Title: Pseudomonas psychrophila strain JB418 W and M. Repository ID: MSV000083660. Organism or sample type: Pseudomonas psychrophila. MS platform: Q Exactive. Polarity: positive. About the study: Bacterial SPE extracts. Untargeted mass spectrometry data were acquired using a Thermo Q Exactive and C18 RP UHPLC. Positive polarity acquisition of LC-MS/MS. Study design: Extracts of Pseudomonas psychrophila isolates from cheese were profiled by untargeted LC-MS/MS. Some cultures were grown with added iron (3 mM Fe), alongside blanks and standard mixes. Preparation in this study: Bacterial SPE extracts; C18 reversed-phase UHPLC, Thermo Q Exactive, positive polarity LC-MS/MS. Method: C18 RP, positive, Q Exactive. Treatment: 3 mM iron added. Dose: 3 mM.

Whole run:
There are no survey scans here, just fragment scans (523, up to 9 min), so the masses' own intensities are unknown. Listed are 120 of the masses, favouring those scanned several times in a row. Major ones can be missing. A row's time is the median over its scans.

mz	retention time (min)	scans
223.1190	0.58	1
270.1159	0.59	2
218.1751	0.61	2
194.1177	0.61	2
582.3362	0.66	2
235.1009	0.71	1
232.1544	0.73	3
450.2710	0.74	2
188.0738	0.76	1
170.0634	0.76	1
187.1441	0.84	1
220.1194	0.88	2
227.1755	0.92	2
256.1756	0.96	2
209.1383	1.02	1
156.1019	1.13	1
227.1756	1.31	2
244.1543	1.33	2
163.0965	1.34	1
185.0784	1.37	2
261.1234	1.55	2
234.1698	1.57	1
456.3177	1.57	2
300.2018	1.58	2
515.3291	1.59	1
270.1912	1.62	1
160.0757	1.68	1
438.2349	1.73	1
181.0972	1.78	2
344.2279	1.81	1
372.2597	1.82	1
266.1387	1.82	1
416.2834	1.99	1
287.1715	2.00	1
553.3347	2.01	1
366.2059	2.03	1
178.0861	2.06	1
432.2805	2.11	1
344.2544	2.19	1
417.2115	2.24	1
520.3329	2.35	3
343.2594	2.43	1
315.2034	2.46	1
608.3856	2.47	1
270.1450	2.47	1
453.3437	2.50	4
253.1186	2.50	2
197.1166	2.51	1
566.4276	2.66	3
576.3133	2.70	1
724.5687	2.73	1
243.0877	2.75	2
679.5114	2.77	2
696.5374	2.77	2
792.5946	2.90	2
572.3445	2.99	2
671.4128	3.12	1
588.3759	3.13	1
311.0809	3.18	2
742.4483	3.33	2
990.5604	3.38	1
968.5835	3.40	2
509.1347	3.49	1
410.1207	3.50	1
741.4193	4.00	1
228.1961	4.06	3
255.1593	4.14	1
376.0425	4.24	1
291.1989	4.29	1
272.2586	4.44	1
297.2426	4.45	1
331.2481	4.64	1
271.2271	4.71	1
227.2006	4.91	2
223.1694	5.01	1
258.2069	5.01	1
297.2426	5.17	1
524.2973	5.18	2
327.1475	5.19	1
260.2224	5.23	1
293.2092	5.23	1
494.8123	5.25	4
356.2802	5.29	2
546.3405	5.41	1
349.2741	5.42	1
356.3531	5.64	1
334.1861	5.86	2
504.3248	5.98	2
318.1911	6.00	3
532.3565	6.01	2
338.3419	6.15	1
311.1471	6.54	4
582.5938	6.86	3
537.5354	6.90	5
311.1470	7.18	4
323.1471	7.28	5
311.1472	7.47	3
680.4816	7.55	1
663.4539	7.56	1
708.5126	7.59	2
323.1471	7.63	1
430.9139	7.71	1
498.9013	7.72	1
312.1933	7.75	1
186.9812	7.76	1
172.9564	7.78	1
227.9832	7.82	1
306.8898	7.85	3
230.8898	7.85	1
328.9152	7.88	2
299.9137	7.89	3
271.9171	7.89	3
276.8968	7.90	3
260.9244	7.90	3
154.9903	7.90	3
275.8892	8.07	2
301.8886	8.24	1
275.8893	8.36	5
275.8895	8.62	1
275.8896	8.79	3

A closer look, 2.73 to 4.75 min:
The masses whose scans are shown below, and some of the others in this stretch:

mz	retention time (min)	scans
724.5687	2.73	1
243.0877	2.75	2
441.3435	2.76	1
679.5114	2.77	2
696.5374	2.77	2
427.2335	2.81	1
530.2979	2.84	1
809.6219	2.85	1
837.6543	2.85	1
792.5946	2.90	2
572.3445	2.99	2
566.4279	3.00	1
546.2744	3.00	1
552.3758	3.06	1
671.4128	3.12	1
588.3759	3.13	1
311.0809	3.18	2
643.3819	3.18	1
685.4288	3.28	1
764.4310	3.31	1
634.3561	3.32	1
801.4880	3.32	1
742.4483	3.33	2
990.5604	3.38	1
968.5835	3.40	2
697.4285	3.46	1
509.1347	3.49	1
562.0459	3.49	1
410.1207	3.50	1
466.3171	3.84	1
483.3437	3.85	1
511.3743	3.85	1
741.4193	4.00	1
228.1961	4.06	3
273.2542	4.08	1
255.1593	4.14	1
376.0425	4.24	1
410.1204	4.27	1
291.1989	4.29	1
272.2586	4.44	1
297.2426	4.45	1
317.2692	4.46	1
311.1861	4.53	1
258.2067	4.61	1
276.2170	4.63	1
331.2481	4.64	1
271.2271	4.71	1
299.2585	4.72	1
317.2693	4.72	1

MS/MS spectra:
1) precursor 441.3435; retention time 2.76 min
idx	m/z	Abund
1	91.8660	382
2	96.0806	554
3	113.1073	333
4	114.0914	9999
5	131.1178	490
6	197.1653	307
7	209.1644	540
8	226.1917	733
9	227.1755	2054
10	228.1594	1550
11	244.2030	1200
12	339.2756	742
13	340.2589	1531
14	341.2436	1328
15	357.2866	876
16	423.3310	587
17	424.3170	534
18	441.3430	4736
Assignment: Assigned product ions: 357.2866 C18H37N4O3+, 341.2436 C18H33N2O4+, 340.2589 C18H34N3O3+, 228.1594 C12H22NO3+, 227.1755 C12H23N2O2+, 114.0914 C6H12NO+. Ion formula probably C23H45N4O4+. Confidence 0.68.

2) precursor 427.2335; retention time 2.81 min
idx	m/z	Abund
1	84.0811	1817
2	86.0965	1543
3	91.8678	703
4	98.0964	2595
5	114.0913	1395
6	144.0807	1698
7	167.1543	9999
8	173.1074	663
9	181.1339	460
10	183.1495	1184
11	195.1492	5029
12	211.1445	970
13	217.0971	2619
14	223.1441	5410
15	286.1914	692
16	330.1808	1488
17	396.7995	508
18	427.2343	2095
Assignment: Likely formula C23H30N4O4 ([M+H]+, ion C23H31N4O4+). Confidence 0.71.

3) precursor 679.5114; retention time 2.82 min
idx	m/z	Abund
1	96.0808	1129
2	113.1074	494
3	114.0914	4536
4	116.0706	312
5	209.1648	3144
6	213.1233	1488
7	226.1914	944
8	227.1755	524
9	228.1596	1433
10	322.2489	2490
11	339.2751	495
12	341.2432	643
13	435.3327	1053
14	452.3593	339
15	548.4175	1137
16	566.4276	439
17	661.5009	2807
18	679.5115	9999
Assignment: Neutral losses: H2O to 661.5009. Ion formula probably C36H67N6O6+. This scan alone may not settle the call. Confidence 0.79.

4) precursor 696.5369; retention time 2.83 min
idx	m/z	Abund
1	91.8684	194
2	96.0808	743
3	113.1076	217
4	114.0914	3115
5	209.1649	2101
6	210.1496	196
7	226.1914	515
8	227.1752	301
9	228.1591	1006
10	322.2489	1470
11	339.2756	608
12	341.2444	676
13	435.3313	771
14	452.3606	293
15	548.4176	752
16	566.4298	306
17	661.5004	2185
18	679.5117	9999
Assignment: Neutral losses: NH3 to 679.5117, H2O + NH3 to 661.5004. [M+NH4]+ of C36H66N6O6; best candidate, uncertain: O=C1CCCCCNC(=O)CCCCCNC(=O)CCCCCNC(=O)CCCCCNC(=O)CCCCCNC(=O)CCCCCN1. Confidence 0.58.
Candidates for C36H66N6O6 [M+NH4]+, with the chance of each: O=C1CCCCCNC(=O)CCCCCNC(=O)CCCCCNC(=O)CCCCCNC(=O)CCCCCNC(=O)CCCCCN1, p=0.58 | something else, p=0.42

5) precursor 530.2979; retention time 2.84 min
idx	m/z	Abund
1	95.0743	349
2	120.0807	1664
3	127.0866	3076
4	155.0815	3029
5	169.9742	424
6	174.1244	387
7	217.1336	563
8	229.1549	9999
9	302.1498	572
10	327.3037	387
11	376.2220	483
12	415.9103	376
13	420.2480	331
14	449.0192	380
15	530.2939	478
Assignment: Likely formula C27H39N5O6 ([M+H]+, ion C27H40N5O6+). Confidence 0.95. Likely class: Polypeptides.
Candidates for C27H39N5O6 [M+H]+, with the chance of each: CCC(C)C(NC(=O)C1CCCN1C(=O)C(Cc1ccccc1)NC(=O)C1CCCN1C(=O)CN)C(=O)O, p=0.49 | CC(C)CC(NC(=O)C1CCCN1C(=O)C(Cc1ccccc1)NC(=O)C1CCCN1C(=O)CN)C(=O)O, p=0.21 | something else, p=0.30

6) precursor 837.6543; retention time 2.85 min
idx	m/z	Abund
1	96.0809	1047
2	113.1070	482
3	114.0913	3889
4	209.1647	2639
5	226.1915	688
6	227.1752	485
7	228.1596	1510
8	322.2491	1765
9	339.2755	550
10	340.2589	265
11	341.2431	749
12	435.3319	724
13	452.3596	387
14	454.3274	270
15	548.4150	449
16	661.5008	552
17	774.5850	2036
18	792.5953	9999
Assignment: Neutral losses: C2H7N to 792.5953. Fragments with one fitting formula: 114.0913 C6H12NO+, 96.0809 C6H10N+.

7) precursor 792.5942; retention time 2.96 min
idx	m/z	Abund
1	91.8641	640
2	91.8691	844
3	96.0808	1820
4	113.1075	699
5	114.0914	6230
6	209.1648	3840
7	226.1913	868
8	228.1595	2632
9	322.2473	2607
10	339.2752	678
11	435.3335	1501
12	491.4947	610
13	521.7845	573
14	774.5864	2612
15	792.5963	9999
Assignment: Fragments with one fitting formula: 114.0914 C6H12NO+, 113.1075 C6H13N2+, 96.0808 C6H10N+.

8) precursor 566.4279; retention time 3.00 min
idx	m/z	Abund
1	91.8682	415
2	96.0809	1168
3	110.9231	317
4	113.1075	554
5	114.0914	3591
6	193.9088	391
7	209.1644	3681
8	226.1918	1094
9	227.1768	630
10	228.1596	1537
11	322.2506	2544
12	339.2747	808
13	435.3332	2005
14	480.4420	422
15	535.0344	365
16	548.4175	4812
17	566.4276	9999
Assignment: Neutral losses: H2O to 548.4175. Assigned product ions: 548.4175 C30H54N5O4+, 435.3332 C24H43N4O3+, 228.1596 C12H22NO3+, 209.1644 C12H21N2O+, 114.0914 C6H12NO+, 96.0809 C6H10N+. [M+H]+ of C30H55N5O5; best candidate, uncertain: O=C1CCCCCNC(=O)CCCCCNC(=O)CCCCCNC(=O)CCCCCNC(=O)CCCCCN1. Confidence 0.57.
Candidates for C30H55N5O5 [M+H]+, with the chance of each: O=C1CCCCCNC(=O)CCCCCNC(=O)CCCCCNC(=O)CCCCCNC(=O)CCCCCN1, p=0.57 | something else, p=0.43

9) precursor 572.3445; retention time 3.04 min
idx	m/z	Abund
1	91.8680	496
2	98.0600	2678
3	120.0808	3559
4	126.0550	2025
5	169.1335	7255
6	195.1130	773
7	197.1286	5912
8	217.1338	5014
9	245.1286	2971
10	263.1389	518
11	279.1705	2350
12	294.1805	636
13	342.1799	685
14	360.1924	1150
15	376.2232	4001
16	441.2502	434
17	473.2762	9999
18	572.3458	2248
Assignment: [M+H]+ of C30H45N5O6; a weak lead is CC(C)CC(NC(=O)C(Cc1ccccc1)NC(=O)C1CCCN1C(=O)C1CCCN1C(=O)C(N)C(C)C)C(=O)O or something close to it. Confidence 0.57. Likely class: Polypeptides.

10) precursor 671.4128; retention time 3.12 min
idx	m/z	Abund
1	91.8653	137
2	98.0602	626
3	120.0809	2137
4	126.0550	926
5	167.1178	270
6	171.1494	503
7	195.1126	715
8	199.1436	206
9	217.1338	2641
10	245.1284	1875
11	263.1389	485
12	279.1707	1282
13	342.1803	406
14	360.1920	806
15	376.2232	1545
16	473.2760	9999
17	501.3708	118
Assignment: Likely formula C35H54N6O7 ([M+H]+, ion C35H55N6O7+). Confidence 1.00. Likely class: Polypeptides.
Candidates for C35H54N6O7 [M+H]+, with the chance of each: CC(C)CC(NC(=O)C(Cc1ccccc1)NC(=O)C1CCCN1C(=O)C1CCCN1C(=O)C(NC(=O)C(N)C(C)C)C(C)C)C(=O)O, p=0.47 | CCC(C)C(NC(=O)C(Cc1ccccc1)NC(=O)C1CCCN1C(=O)C1CCCN1C(=O)C(NC(=O)C(N)C(C)C)C(C)C)C(=O)O (in silico), p=0.03 | something else, p=0.50

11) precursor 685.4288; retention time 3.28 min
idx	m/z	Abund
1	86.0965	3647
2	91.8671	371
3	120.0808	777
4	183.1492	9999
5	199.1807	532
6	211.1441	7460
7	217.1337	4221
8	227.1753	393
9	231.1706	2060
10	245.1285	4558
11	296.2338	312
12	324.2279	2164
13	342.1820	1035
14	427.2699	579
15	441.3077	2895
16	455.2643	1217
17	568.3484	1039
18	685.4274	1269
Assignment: Likely formula C36H56N6O7 ([M+H]+, ion C36H57N6O7+). Confidence 0.98. Likely class: Polypeptides.

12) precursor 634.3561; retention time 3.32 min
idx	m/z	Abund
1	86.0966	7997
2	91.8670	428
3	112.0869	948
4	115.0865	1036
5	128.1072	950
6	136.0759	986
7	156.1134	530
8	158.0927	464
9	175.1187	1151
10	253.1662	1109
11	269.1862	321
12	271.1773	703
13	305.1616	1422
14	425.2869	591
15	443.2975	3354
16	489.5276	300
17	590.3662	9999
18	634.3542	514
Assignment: Neutral losses: CO2 to 590.3662. Likely formula C30H47N7O8 ([M+H]+, ion C30H48N7O8+). Confidence 0.80. Likely class: Carboxylic acids and derivatives.

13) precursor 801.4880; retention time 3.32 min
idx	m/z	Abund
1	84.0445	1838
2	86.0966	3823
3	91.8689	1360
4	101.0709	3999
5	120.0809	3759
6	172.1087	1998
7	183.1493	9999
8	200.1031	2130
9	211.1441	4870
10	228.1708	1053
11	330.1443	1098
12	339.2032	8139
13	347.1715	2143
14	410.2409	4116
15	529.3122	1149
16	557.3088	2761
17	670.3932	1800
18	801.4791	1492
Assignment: Fragments with one fitting formula: 120.0809 C8H10N+, 101.0709 C4H9N2O+, 86.0966 C5H12N+, 84.0445 C4H6NO+.

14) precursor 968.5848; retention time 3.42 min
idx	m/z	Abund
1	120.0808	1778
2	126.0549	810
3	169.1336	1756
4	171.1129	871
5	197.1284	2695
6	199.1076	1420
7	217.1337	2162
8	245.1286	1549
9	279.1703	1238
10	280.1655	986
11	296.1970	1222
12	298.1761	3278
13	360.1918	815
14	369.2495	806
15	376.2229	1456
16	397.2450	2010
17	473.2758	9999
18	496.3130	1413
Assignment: [M+H]+ of C49H77N9O11; a weak lead is CC(C)CC(NC(=O)C(Cc1ccccc1)NC(=O)C1CCCN1C(=O)C1CCCN1C(=O)C(NC(=O)C(NC(=O)C(NC(=O)C1CCCN1C(=O)C(N)C(C)O)C(C)C)C(C)C)C(C)C)C(=O)O or something close to it. Confidence 0.51. Likely class: Polypeptides.
Candidates for C49H77N9O11 [M+H]+, with the chance of each: CC(C)CC(NC(=O)C(Cc1ccccc1)NC(=O)C1CCCN1C(=O)C1CCCN1C(=O)C(NC(=O)C(NC(=O)C(NC(=O)C1CCCN1C(=O)C(N)C(C)O)C(C)C)C(C)C)C(C)C)C(=O)O, p=0.29 | something else, p=0.71

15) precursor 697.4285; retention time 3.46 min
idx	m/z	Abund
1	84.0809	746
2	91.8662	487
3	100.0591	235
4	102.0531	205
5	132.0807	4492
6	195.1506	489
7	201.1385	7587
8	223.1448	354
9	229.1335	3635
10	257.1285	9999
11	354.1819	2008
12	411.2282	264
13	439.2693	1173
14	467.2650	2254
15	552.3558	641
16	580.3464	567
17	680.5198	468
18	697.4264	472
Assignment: Fragments with one fitting formula: 132.0807 C9H10N+, 84.0809 C5H10N+.

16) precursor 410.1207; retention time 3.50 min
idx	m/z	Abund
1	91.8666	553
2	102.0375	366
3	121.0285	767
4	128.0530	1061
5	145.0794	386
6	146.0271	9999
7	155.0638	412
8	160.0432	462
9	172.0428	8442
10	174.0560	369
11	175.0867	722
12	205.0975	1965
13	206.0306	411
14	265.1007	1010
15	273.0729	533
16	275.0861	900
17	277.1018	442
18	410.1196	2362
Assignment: Fragment formulas: 265.1007 C13H17N2O2S+, 205.0975 C11H13N2O2+, 172.0428 C7H10NO2S+, 146.0271 C5H8NO2S+, 128.0530 C6H10NS+, 121.0285 C7H5O2+. Likely formula C18H23N3O4S2 ([M+H]+, ion C18H24N3O4S2+). Confidence 0.94. Likely class: Carboxylic acids and derivatives.

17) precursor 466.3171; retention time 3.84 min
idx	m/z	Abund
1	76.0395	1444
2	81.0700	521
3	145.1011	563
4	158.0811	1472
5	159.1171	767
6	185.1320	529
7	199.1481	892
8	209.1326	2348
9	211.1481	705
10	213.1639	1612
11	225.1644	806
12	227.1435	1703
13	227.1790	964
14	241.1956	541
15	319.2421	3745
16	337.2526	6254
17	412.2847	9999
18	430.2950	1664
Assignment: The precursor loses H4O2 (two waters) to 430.2950. [M+H]+ of glycocholic acid (C26H43NO6); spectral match. CC(CCC(=O)NCC(=O)O)C1CCC2C3C(O)CC4CC(O)CCC4(C)C3CC(O)C12C. (Steroids and steroid derivatives)

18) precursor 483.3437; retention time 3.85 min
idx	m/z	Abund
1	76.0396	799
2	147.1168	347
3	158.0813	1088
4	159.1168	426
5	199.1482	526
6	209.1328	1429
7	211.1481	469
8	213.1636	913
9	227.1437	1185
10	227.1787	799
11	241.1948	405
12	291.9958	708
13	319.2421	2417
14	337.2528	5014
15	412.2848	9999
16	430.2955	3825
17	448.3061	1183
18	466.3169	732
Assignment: Comes out with scan 17, and together they fit one molecule, C26H43NO6, as [M+H]+ there and [M+NH4]+ here. C26H43NO6, [M+NH4]+: glycocholic acid or an isomer (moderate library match). C1CC(O)CC2CC(O)C3C(CC(O)C4(C)C(C(C)CCC(=O)NCC(=O)O)CCC34)C12C. Class: Lipids and lipid-like molecules / Steroids and steroid derivatives.

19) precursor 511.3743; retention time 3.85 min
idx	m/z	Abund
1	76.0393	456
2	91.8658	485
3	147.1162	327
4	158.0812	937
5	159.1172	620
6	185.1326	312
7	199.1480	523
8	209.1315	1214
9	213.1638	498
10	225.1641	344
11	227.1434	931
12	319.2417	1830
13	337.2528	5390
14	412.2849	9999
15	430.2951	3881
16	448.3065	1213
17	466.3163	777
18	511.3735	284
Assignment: Assigned ions: 466.3163 C26H44NO6+, 448.3065 C26H42NO5+, 430.2951 C26H40NO4+, 412.2849 C26H38NO3+, 227.1434 C16H19O+, 158.0812 C7H12NO3+. Likely formula C28H47NO6 ([M+NH4]+, ion C28H51N2O6+). Confidence 0.84. Likely class: Steroids and steroid derivatives.

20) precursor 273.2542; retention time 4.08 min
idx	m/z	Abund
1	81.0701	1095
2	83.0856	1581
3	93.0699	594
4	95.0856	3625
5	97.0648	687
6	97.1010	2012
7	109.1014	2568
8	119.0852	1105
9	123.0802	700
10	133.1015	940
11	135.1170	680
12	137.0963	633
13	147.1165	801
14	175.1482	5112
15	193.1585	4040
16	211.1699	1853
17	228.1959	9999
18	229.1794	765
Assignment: Neutral losses: C2H7N to 228.1959. Fragments with one fitting formula: 109.1014 C8H13+, 97.1010 C7H13+, 95.0856 C7H11+, 83.0856 C6H11+, 81.0701 C6H9+. Tentative formulas, best first: C15H33N2O2+, score 0.11.

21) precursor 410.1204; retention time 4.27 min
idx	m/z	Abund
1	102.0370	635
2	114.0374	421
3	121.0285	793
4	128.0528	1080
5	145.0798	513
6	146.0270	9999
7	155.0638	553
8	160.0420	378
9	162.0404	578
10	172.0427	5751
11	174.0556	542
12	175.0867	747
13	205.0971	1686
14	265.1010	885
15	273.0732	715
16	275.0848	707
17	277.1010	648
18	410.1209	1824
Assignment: Likely formula C18H23N3O4S2 ([M+H]+, ion C18H24N3O4S2+). Confidence 0.94. Likely class: Carboxylic acids and derivatives.

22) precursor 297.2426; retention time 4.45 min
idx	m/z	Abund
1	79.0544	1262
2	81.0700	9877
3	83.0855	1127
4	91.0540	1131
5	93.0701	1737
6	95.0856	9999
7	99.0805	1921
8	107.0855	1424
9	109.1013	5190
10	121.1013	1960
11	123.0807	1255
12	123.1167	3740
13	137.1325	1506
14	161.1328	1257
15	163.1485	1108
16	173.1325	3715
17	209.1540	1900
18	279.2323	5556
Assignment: Assigned ions: 279.2323 C18H31O2+, 109.1013 C8H13+, 95.0856 C7H11+, 81.0700 C6H9+. Ion formula C18H33O3+; adduct and structure open. Confidence 1.00.

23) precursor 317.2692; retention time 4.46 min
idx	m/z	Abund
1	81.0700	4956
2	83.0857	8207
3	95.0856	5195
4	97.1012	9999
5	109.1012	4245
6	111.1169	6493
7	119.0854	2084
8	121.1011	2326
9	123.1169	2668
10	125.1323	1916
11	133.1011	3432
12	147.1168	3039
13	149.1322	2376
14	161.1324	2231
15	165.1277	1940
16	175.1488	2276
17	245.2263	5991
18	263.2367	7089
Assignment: Assigned ions: 263.2367 C18H31O+, 245.2263 C18H29+, 111.1169 C8H15+, 97.1012 C7H13+, 95.0856 C7H11+, 83.0857 C6H11+. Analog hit: 8-hydroxy-8-(3-octyloxiran-2-yl)octanoic acid | CCCCCCCCC1OC1C(O)CCCCCCC(=O)O | [M+H]+ | delta +2.0157 | +H2. Ion C18H37O4+, neutral C18H36O4. The formula is firmer than the structure.

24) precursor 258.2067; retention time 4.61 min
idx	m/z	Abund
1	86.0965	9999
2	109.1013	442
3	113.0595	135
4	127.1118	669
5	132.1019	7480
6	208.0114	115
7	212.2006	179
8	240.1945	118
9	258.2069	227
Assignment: Likely formula C14H27NO3 ([M+H]+, ion C14H28NO3+). Confidence 1.00. Likely class: Carboxylic acids and derivatives.
Candidates for C14H27NO3 [M+H]+, with the chance of each: Leu-C8:0, CCCCCCCC(=O)NC(CC(C)C)C(=O)O, p=0.14 | 3-methyl-2-(octanoylamino)pentanoic acid, CCCCCCCC(=O)NC(C(=O)O)C(C)CC (in silico), p=0.06 | something else, p=0.80

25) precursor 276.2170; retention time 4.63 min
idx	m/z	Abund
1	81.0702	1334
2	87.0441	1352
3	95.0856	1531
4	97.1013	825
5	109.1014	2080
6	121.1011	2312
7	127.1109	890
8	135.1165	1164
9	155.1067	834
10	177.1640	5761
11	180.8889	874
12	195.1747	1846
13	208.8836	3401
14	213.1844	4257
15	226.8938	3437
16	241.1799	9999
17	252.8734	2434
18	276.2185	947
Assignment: Likely formula C14H26O4 ([M+NH4]+, ion C14H30NO4+). Confidence 1.00. Likely class: Fatty Acyls.

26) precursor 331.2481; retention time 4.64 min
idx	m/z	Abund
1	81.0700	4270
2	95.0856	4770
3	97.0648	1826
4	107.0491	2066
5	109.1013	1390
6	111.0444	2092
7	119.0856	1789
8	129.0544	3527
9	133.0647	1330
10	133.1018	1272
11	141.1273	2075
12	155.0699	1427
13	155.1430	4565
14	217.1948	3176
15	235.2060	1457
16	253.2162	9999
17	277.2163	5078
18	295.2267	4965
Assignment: Likely formula C18H34O5 ([M+H]+, ion C18H35O5+). Confidence 0.96.

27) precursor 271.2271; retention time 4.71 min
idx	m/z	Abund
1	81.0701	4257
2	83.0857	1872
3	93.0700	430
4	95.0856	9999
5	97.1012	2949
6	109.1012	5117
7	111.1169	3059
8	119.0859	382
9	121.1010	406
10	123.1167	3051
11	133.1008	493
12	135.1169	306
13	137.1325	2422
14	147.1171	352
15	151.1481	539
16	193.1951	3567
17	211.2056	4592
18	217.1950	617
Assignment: Likely formula C16H30O3 ([M+H]+, ion C16H31O3+). Confidence 0.79.

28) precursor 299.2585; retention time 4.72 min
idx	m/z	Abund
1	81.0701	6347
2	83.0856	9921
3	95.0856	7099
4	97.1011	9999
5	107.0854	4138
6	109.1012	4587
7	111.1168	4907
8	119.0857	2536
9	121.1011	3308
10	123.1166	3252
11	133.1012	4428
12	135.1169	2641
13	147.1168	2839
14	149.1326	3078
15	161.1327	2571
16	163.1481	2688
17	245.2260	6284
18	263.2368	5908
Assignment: Ion formula C18H35O3+; adduct and structure open. Confidence 1.00.

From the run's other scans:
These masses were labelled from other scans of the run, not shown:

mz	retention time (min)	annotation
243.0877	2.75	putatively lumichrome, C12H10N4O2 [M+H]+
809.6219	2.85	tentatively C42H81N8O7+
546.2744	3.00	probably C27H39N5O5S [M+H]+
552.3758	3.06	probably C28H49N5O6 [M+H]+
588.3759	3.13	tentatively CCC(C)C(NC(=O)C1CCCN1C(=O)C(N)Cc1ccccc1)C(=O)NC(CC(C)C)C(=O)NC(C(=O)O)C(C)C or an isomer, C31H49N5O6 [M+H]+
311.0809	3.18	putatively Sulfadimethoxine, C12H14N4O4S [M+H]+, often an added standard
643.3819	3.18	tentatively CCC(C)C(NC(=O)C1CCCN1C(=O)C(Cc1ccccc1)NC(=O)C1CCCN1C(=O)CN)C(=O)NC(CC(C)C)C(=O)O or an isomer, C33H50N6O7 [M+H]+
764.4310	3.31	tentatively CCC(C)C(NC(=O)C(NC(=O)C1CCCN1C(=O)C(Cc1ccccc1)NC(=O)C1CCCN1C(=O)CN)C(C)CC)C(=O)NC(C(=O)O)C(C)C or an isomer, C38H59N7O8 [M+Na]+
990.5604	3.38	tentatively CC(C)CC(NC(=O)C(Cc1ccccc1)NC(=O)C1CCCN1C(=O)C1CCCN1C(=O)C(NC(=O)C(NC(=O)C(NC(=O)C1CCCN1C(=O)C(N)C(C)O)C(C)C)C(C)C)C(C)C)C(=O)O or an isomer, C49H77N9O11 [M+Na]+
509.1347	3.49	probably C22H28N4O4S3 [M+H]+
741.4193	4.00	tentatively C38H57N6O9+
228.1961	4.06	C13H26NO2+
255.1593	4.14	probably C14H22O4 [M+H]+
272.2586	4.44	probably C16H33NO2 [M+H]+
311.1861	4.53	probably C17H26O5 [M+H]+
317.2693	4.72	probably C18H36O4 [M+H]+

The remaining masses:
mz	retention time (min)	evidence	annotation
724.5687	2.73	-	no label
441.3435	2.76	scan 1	tentatively C23H45N4O4+
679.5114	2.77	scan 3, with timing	probably [M+H]+ of the molecule that gives 696.5374 (C36H66N6O6), usually a lab contaminant
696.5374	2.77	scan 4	tentatively O=C1CCCCCNC(=O)CCCCCNC(=O)CCCCCNC(=O)CCCCCNC(=O)CCCCCNC(=O)CCCCCN1, C36H66N6O6 [M+NH4]+, usually a lab contaminant
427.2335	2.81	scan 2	probably C23H30N4O4 [M+H]+
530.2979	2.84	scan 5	probably C27H39N5O6 [M+H]+
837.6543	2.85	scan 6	no label
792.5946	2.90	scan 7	no label
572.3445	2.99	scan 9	tentatively CC(C)CC(NC(=O)C(Cc1ccccc1)NC(=O)C1CCCN1C(=O)C1CCCN1C(=O)C(N)C(C)C)C(=O)O or an isomer, C30H45N5O6 [M+H]+
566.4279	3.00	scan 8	tentatively O=C1CCCCCNC(=O)CCCCCNC(=O)CCCCCNC(=O)CCCCCNC(=O)CCCCCN1, C30H55N5O5 [M+H]+, usually a lab contaminant
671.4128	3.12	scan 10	probably C35H54N6O7 [M+H]+
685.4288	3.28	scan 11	probably C36H56N6O7 [M+H]+
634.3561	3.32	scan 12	probably C30H47N7O8 [M+H]+
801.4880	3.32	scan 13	no label
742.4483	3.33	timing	probably [M+H]+ of the molecule that gives 764.4310 (C38H59N7O8)
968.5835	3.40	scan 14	tentatively CC(C)CC(NC(=O)C(Cc1ccccc1)NC(=O)C1CCCN1C(=O)C1CCCN1C(=O)C(NC(=O)C(NC(=O)C(NC(=O)C1CCCN1C(=O)C(N)C(C)O)C(C)C)C(C)C)C(C)C)C(=O)O or an isomer, C49H77N9O11 [M+H]+
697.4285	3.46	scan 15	no label
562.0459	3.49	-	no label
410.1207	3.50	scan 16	probably C18H23N3O4S2 [M+H]+
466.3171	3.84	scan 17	putatively glycocholic acid, C26H43NO6 [M+H]+
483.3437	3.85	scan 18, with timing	probably [M+NH4]+ of the molecule that gives 466.3171 (putatively glycocholic acid)
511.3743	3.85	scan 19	probably C28H47NO6 [M+NH4]+
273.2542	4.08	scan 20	no label
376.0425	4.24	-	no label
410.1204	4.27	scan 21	probably C18H23N3O4S2 [M+H]+
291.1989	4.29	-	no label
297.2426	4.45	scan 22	C18H33O3+
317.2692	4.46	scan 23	probably C18H36O4 [M+H]+
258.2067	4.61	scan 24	probably C14H27NO3 [M+H]+
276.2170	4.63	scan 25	probably C14H26O4 [M+NH4]+
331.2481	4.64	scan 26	probably C18H34O5 [M+H]+
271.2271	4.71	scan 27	probably C16H30O3 [M+H]+
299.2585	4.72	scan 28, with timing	probably [M+H-H2O]+ of the molecule that gives 317.2693 (C18H36O4)

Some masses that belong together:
- At 2.77 min, 2 masses probably come from one molecule, tentatively O=C1CCCCCNC(=O)CCCCCNC(=O)CCCCCNC(=O)CCCCCNC(=O)CCCCCNC(=O)CCCCCN1 (C36H66N6O6), usually a lab contaminant: 696.5374 [M+NH4]+ and 679.5114 [M+H]+.
- At 3.31 min, 2 masses probably come from one molecule, tentatively CCC(C)C(NC(=O)C(NC(=O)C1CCCN1C(=O)C(Cc1ccccc1)NC(=O)C1CCCN1C(=O)CN)C(C)CC)C(=O)NC(C(=O)O)C(C)C or an isomer (C38H59N7O8): 764.4310 [M+Na]+ and 742.4483 [M+H]+.
- At 3.84 min, 2 masses probably come from one molecule, putatively glycocholic acid (C26H43NO6): 466.3171 [M+H]+ and 483.3437 [M+NH4]+.
- At 4.72 min, 2 masses probably come from one molecule, C18H36O4: 317.2693 [M+H]+ and 299.2585 [M+H-H2O]+.